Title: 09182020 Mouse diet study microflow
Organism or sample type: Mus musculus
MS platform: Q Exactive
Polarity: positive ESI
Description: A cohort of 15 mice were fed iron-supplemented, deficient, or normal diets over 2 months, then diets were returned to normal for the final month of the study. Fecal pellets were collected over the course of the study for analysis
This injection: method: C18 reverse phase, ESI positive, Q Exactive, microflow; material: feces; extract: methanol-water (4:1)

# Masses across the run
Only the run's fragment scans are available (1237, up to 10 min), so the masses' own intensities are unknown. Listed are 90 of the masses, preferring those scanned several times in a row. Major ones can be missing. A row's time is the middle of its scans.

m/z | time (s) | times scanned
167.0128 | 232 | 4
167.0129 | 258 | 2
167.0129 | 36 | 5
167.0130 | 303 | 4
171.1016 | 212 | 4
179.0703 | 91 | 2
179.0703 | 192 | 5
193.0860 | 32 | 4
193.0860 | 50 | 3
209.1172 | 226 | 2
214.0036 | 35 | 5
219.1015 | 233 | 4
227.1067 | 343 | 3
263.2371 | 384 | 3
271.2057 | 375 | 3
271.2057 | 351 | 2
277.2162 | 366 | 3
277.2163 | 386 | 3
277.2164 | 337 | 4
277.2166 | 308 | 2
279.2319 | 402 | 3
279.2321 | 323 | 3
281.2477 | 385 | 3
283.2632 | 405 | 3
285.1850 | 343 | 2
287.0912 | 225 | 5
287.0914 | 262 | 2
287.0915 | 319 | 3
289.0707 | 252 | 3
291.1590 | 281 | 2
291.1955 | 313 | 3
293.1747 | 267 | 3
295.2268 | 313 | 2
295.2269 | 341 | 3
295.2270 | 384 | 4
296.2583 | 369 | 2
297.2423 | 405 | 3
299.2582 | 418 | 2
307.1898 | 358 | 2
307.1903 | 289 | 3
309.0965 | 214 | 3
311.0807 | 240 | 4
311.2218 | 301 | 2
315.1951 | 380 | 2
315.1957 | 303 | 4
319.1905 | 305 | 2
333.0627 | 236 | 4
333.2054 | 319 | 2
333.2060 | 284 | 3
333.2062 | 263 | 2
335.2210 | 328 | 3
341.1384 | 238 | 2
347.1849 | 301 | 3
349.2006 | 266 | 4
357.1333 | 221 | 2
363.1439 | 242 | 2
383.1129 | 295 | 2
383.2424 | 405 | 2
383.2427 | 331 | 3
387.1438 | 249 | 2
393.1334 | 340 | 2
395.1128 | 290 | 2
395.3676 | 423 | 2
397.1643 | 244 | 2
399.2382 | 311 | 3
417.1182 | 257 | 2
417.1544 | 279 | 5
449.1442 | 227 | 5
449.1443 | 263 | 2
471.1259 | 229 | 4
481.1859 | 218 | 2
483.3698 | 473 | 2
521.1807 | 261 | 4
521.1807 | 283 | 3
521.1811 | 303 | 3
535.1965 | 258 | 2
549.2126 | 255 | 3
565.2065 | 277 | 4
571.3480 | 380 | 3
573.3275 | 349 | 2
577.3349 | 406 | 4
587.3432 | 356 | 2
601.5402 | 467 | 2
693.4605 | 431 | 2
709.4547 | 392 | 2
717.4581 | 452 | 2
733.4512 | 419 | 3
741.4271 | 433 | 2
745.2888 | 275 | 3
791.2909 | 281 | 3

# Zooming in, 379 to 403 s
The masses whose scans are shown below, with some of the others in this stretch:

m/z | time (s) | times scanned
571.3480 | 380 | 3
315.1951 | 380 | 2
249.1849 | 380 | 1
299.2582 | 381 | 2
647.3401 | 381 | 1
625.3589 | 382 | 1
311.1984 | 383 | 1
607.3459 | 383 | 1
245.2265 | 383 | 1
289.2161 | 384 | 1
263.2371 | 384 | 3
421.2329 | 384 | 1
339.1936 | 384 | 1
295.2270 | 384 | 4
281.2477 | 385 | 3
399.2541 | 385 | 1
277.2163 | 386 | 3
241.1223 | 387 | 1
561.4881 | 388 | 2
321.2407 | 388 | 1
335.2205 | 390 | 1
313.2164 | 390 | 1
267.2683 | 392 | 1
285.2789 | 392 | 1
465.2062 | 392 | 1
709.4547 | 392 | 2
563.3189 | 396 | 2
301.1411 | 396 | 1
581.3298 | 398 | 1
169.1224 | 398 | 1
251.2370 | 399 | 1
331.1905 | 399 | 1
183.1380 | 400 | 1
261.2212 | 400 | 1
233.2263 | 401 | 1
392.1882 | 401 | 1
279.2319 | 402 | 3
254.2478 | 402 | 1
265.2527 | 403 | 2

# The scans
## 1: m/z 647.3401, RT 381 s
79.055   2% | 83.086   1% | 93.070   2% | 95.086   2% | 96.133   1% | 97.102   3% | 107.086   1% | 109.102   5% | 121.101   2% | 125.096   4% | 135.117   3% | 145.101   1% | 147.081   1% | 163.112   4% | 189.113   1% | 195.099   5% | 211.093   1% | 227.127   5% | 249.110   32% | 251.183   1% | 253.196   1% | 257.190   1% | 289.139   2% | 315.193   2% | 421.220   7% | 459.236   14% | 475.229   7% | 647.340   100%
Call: The ion is C33H52NaO11+. This ion alone may not settle the call. Estimated probability 0.93.
Peak formulas, by exact mass:
79.055 C6H7+
93.070 C7H9+
95.086 C7H11+
97.102 C7H13+
109.102 C8H13+
125.096 C8H13O+
135.117 C10H15+
147.081 C10H11O+
163.112 C11H15O+
189.113 C9H17O4+
195.099 C9H16NaO3+
227.127 C10H20NaO4+
249.110 C12H18NaO4+
257.190 C18H25O+
315.193 C18H28NaO3+
421.220 C21H34NaO7+
459.236 C24H36NaO7+
647.340 precursor

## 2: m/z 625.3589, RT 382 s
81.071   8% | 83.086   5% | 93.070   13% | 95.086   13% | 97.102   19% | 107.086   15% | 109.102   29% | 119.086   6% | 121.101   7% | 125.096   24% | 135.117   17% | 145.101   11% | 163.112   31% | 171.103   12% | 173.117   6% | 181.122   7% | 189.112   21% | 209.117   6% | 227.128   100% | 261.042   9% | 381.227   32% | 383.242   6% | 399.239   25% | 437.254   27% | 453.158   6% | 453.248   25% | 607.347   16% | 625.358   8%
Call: The ion is C33H53O11+. Estimated probability 0.95.
Peak formulas, by exact mass:
81.071 C6H9+
83.086 C6H11+
93.070 C7H9+
95.086 C7H11+
97.102 C7H13+
107.086 C8H11+
109.102 C8H13+
119.086 C9H11+
125.096 C8H13O+
135.117 C10H15+
145.101 C11H13+
163.112 C11H15O+
171.103 C9H15O3+
173.117 C9H17O3+
181.122 C11H17O2+
189.112 C9H17O4+
209.117 C12H17O3+
227.128 C12H19O4+
381.227 C21H33O6+
399.239 C21H35O7+
437.254 C24H37O7+
607.347 C33H51O10+ loss of H2O
625.358 precursor

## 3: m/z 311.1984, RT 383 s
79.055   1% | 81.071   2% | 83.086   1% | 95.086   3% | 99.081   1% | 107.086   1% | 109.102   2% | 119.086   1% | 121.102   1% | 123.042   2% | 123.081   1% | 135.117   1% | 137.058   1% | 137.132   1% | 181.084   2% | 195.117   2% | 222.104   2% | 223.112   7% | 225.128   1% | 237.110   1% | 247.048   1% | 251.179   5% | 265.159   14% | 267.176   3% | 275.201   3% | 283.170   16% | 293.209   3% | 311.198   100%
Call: The ion is C19H28NaO2+. This ion alone may not settle the call.

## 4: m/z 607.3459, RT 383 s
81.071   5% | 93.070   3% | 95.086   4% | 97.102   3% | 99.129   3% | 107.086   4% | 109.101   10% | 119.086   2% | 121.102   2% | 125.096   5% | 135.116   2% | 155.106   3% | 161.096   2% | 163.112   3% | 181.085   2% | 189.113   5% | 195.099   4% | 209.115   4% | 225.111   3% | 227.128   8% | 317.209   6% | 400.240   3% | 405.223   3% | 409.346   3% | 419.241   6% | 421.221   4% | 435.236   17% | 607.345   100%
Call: By mass alone: 161.096 C11H13O+, 125.096 C8H13O+, 119.086 C9H11+, 109.101 C8H13+, 107.086 C8H11+, 95.086 C7H11+, 93.070 C7H9+.

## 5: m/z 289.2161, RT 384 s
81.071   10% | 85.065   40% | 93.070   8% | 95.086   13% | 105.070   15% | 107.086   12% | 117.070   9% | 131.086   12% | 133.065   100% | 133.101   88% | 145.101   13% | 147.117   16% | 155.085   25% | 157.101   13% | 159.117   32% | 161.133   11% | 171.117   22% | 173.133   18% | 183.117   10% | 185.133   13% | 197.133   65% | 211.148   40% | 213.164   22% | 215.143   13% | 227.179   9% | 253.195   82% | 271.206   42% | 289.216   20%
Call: Likely formula C19H28O2 ([M+H]+, ion C19H29O2+). Estimated probability 0.86.
Peak formulas, by exact mass:
81.071 C6H9+
85.065 C5H9O+
93.070 C7H9+
95.086 C7H11+
105.070 C8H9+
107.086 C8H11+
117.070 C9H9+
131.086 C10H11+
133.065 C9H9O+
133.101 C10H13+
145.101 C11H13+
147.117 C11H15+
155.085 C12H11+
157.101 C12H13+
159.117 C12H15+
161.133 C12H17+
171.117 C13H15+
173.133 C13H17+
185.133 C14H17+
211.148 C16H19+
213.164 C16H21+ loss of C3H8O2
215.143 C15H19O+ loss of C4H10O
227.179 C17H23+ loss of C2H6O2
253.195 C19H25+ loss of 2 H2O
271.206 C19H27O+ loss of H2O
289.216 precursor

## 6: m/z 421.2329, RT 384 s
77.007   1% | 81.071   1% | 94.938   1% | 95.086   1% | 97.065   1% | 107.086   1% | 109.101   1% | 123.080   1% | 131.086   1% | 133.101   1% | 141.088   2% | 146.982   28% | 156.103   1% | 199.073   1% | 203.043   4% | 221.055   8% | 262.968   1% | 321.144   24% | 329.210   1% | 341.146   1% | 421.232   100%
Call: Likely formula C18H39O7P ([M+Na]+, ion C18H39NaO7P+). Estimated probability 0.99. Likely class: Organic phosphoric acids and derivatives.
Structure candidates for C18H39O7P [M+Na]+, most likely first:
Tri(butoxyethyl)phosphate, CCCCOCCOP(=O)(OCCOCCCC)OCCOCCCC: 0.17
other: 0.83
Peak formulas, by exact mass:
97.065 C6H9O+
109.101 C8H13+
123.080 C8H11O+
141.088 C6H14NaO2+
146.982 C2H5NaO4P+
221.055 C6H15NaO5P+
321.144 C12H27NaO6P+
421.232 precursor

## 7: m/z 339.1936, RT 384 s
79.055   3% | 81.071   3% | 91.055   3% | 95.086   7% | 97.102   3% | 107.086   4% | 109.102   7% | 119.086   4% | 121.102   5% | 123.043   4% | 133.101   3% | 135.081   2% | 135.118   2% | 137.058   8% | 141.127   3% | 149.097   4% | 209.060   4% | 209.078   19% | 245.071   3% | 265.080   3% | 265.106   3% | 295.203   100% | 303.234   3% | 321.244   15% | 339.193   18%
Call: Mass differences fit CO2 to 295.203.

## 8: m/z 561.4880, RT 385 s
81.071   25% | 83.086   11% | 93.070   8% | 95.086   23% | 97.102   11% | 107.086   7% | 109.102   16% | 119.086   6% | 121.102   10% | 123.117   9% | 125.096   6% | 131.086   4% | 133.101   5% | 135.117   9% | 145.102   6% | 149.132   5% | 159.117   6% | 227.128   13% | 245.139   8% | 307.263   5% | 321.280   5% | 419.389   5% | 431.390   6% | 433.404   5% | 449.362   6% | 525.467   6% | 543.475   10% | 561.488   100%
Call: The ion is C36H65O4+. Estimated probability 1.00. Likely class: Fatty Acyls.
Peak formulas, by exact mass:
81.071 C6H9+
83.086 C6H11+
93.070 C7H9+
95.086 C7H11+
97.102 C7H13+
107.086 C8H11+
109.102 C8H13+
119.086 C9H11+
123.117 C9H15+
125.096 C8H13O+
131.086 C10H11+
133.101 C10H13+
135.117 C10H15+
145.102 C11H13+
149.132 C11H17+
159.117 C12H15+
227.128 C12H19O4+
321.280 C21H37O2+
419.389 C28H51O2+
431.390 C29H51O2+
449.362 C28H49O4+
525.467 C36H61O2+ loss of 2 H2O
561.488 precursor

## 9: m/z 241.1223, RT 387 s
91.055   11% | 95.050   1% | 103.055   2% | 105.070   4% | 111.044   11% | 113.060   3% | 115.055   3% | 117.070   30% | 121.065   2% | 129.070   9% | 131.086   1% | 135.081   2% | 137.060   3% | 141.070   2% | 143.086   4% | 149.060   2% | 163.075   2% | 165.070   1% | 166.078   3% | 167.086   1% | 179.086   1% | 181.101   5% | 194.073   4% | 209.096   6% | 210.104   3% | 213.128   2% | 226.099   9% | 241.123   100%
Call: The ion is C16H17O2+. Estimated probability 1.00.
Peak formulas, by exact mass:
91.055 C7H7+
103.055 C8H7+
105.070 C8H9+
111.044 C6H7O2+
113.060 C6H9O2+
115.055 C9H7+
117.070 C9H9+
121.065 C8H9O+
129.070 C10H9+
135.081 C9H11O+
137.060 C8H9O2+
141.070 C11H9+
143.086 C11H11+ loss of C5H6O2
149.060 C9H9O2+ loss of C7H8
163.075 C10H11O2+ loss of C6H6
165.070 C13H9+ loss of C3H8O2
179.086 C14H11+ loss of C2H6O2
181.101 C14H13+ loss of C2H4O2
194.073 C14H10O+•
209.096 C15H13O+ loss of CH4O
213.128 C15H17O+ loss of CO
226.099 C15H14O2+•
241.123 precursor

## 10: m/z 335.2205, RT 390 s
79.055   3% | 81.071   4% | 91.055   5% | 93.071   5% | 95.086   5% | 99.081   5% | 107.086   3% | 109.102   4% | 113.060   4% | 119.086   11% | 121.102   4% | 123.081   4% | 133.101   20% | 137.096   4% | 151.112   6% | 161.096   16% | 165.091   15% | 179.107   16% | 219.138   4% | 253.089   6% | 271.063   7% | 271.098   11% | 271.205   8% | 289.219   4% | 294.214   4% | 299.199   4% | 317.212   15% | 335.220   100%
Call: Mass differences fit H2O to 317.212, 2 H2O to 299.199, CH2O2 + H2O to 271.205. By mass alone: 151.112 C10H15O+, 137.096 C9H13O+, 133.101 C10H13+, 123.081 C8H11O+, 119.086 C9H11+, 113.060 C6H9O2+, 109.102 C8H13+, 99.081 C6H11O+.

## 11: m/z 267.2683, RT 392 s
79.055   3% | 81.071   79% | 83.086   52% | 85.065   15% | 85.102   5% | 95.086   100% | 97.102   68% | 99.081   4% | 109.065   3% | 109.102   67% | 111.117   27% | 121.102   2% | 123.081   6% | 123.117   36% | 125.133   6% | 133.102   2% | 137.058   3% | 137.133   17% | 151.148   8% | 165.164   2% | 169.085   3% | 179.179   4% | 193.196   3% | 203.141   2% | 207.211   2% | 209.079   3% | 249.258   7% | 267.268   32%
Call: The ion is C18H35O+. Estimated probability 1.00.
Peak formulas, by exact mass:
81.071 C6H9+
83.086 C6H11+
85.065 C5H9O+
85.102 C6H13+
95.086 C7H11+
97.102 C7H13+
99.081 C6H11O+
109.102 C8H13+
111.117 C8H15+
123.117 C9H15+
125.133 C9H17+
137.133 C10H17+
151.148 C11H19+
249.258 C18H33+ loss of H2O
267.268 precursor

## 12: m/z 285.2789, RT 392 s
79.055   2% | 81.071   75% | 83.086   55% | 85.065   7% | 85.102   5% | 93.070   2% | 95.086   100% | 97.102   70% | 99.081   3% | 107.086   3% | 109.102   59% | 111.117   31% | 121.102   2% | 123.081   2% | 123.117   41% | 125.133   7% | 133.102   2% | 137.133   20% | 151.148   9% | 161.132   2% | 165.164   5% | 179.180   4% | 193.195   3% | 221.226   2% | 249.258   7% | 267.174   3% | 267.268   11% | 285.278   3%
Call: The ion is C18H37O2+. Estimated probability 1.00. Likely class: Fatty Acyls.
Peak formulas, by exact mass:
81.071 C6H9+
83.086 C6H11+
85.065 C5H9O+
85.102 C6H13+
95.086 C7H11+
97.102 C7H13+
109.102 C8H13+
111.117 C8H15+
123.117 C9H15+
125.133 C9H17+
137.133 C10H17+
151.148 C11H19+
249.258 C18H33+ loss of 2 H2O
267.268 C18H35O+ loss of H2O
285.278 precursor

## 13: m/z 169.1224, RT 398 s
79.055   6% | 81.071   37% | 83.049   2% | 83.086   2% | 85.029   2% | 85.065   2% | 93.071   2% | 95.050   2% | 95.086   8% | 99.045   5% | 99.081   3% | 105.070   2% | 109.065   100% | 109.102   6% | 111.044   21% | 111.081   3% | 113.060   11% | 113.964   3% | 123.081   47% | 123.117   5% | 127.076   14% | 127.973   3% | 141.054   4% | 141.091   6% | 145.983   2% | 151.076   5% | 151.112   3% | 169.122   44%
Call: The ion is C10H17O2+. Estimated probability 1.00.
Peak formulas, by exact mass:
79.055 C6H7+ loss of C4H10O2
81.071 C6H9+ loss of C4H8O2
95.086 C7H11+ loss of C3H6O2
99.045 C5H7O2+ loss of C5H10
109.065 C7H9O+ loss of C3H8O
109.102 C8H13+ loss of C2H4O2
111.044 C6H7O2+ loss of C4H10
113.060 C6H9O2+ loss of C4H8
123.081 C8H11O+ loss of C2H6O
123.117 C9H15+ loss of CH2O2
127.076 C7H11O2+ loss of C3H6
141.091 C8H13O2+ loss of C2H4
169.122 precursor

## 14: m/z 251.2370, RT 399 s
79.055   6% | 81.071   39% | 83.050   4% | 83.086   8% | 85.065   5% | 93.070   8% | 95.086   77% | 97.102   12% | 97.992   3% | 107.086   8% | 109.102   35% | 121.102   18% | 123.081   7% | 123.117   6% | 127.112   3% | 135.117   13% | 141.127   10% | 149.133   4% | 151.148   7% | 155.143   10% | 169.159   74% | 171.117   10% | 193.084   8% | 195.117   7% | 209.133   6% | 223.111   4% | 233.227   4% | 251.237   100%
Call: The ion is C17H31O+. Estimated probability 0.99.
Peak formulas, by exact mass:
79.055 C6H7+
81.071 C6H9+
83.050 C5H7O+
83.086 C6H11+
85.065 C5H9O+
93.070 C7H9+
95.086 C7H11+
97.102 C7H13+
107.086 C8H11+
109.102 C8H13+
123.081 C8H11O+
123.117 C9H15+
127.112 C8H15O+
135.117 C10H15+
141.127 C9H17O+
149.133 C11H17+
151.148 C11H19+
155.143 C10H19O+ loss of C7H12
169.159 C11H21O+ loss of C6H10
233.227 C17H29+ loss of H2O
251.237 precursor

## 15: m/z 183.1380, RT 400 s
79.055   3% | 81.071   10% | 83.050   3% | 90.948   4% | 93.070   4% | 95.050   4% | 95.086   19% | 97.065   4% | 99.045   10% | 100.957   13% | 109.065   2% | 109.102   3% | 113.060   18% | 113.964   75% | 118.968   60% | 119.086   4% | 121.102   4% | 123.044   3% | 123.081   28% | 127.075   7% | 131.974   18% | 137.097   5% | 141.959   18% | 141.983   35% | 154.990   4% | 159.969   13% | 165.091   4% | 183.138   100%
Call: Likely formula C11H18O2 ([M+H]+, ion C11H19O2+). Much of the strong signal is not assigned to this ion.

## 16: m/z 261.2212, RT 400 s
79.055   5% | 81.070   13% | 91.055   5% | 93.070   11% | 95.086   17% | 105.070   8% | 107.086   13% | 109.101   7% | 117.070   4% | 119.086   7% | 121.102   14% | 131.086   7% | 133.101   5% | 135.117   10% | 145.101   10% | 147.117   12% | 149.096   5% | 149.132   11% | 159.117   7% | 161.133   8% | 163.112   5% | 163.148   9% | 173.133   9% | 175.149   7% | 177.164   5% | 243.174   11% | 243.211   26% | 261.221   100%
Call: The ion is C18H29O+. Estimated probability 1.00. Likely class: Fatty Acyls.
Peak formulas, by exact mass:
79.055 C6H7+
81.070 C6H9+
91.055 C7H7+
93.070 C7H9+
95.086 C7H11+
105.070 C8H9+
107.086 C8H11+
109.101 C8H13+
117.070 C9H9+
119.086 C9H11+
131.086 C10H11+
133.101 C10H13+
135.117 C10H15+
145.101 C11H13+
147.117 C11H15+
149.096 C10H13O+
149.132 C11H17+
159.117 C12H15+
161.133 C12H17+
163.112 C11H15O+ loss of C7H14
163.148 C12H19+ loss of C6H10O
173.133 C13H17+ loss of C5H12O
175.149 C13H19+ loss of C5H10O
177.164 C13H21+ loss of C5H8O
243.211 C18H27+ loss of H2O
261.221 precursor

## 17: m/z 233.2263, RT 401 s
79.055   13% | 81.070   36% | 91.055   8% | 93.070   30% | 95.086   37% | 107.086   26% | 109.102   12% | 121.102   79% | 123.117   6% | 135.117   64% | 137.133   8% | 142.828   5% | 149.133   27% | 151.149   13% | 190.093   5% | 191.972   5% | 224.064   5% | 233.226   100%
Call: The ion is C17H29+. Estimated probability 1.00.
Peak formulas, by exact mass:
79.055 C6H7+
81.070 C6H9+
91.055 C7H7+
93.070 C7H9+
95.086 C7H11+
107.086 C8H11+
109.102 C8H13+
123.117 C9H15+
135.117 C10H15+ loss of C7H14
137.133 C10H17+ loss of C7H12
149.133 C11H17+ loss of C6H12
151.149 C11H19+ loss of C6H10
233.226 precursor

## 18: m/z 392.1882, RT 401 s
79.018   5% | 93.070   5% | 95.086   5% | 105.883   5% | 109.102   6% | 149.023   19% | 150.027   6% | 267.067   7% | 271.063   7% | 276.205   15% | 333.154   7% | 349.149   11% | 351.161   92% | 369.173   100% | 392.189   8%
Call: By mass alone: 149.023 C8H5O3+, 95.086 C7H11+, 79.018 C5H3O+.

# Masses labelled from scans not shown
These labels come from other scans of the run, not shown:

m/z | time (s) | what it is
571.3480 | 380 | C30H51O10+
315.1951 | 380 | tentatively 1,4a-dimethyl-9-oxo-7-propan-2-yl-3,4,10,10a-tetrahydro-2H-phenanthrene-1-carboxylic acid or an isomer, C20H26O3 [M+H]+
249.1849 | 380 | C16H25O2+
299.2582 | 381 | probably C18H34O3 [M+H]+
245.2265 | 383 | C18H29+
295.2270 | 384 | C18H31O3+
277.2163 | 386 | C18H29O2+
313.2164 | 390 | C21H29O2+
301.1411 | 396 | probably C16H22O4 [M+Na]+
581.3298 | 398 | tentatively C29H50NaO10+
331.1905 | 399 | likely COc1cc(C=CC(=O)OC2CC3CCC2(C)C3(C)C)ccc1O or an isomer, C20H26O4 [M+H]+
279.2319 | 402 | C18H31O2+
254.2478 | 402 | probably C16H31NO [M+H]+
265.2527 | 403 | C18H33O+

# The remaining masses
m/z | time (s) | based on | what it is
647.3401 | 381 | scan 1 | probably C33H52NaO11+
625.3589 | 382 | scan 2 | C33H53O11+
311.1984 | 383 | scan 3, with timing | probably [M+Na]+ of the molecule that gives 289.2161 (C19H28O2)
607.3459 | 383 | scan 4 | unassigned
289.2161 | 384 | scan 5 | probably C19H28O2 [M+H]+
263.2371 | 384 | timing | probably [M+H-2H2O]+ of the molecule that gives 299.2582 (C18H34O3)
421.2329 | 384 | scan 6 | probably C18H39O7P [M+Na]+
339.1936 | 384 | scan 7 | unassigned
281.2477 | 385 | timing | probably [M+H-H2O]+ of the molecule that gives 299.2582 (C18H34O3)
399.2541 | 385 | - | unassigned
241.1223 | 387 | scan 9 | C16H17O2+
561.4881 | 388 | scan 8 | C36H65O4+
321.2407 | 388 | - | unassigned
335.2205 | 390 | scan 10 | unassigned
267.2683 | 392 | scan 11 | C18H35O+
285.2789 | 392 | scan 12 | C18H37O2+
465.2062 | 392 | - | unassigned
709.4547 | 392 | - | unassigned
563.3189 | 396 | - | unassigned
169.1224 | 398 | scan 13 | C10H17O2+
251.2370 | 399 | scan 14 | C17H31O+
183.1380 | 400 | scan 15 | probably C11H18O2 [M+H]+ (the spectrum may be mixed)
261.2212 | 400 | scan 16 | C18H29O+
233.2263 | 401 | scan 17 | C17H29+
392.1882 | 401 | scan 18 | unassigned

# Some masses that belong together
- At 381 s, 3 masses probably come from one molecule, C18H34O3: 299.2582 [M+H]+, 281.2477 [M+H-H2O]+ and 263.2371 [M+H-2H2O]+.
- At 384 s, 2 masses probably come from one molecule, C19H28O2: 289.2161 [M+H]+ and 311.1984 [M+Na]+.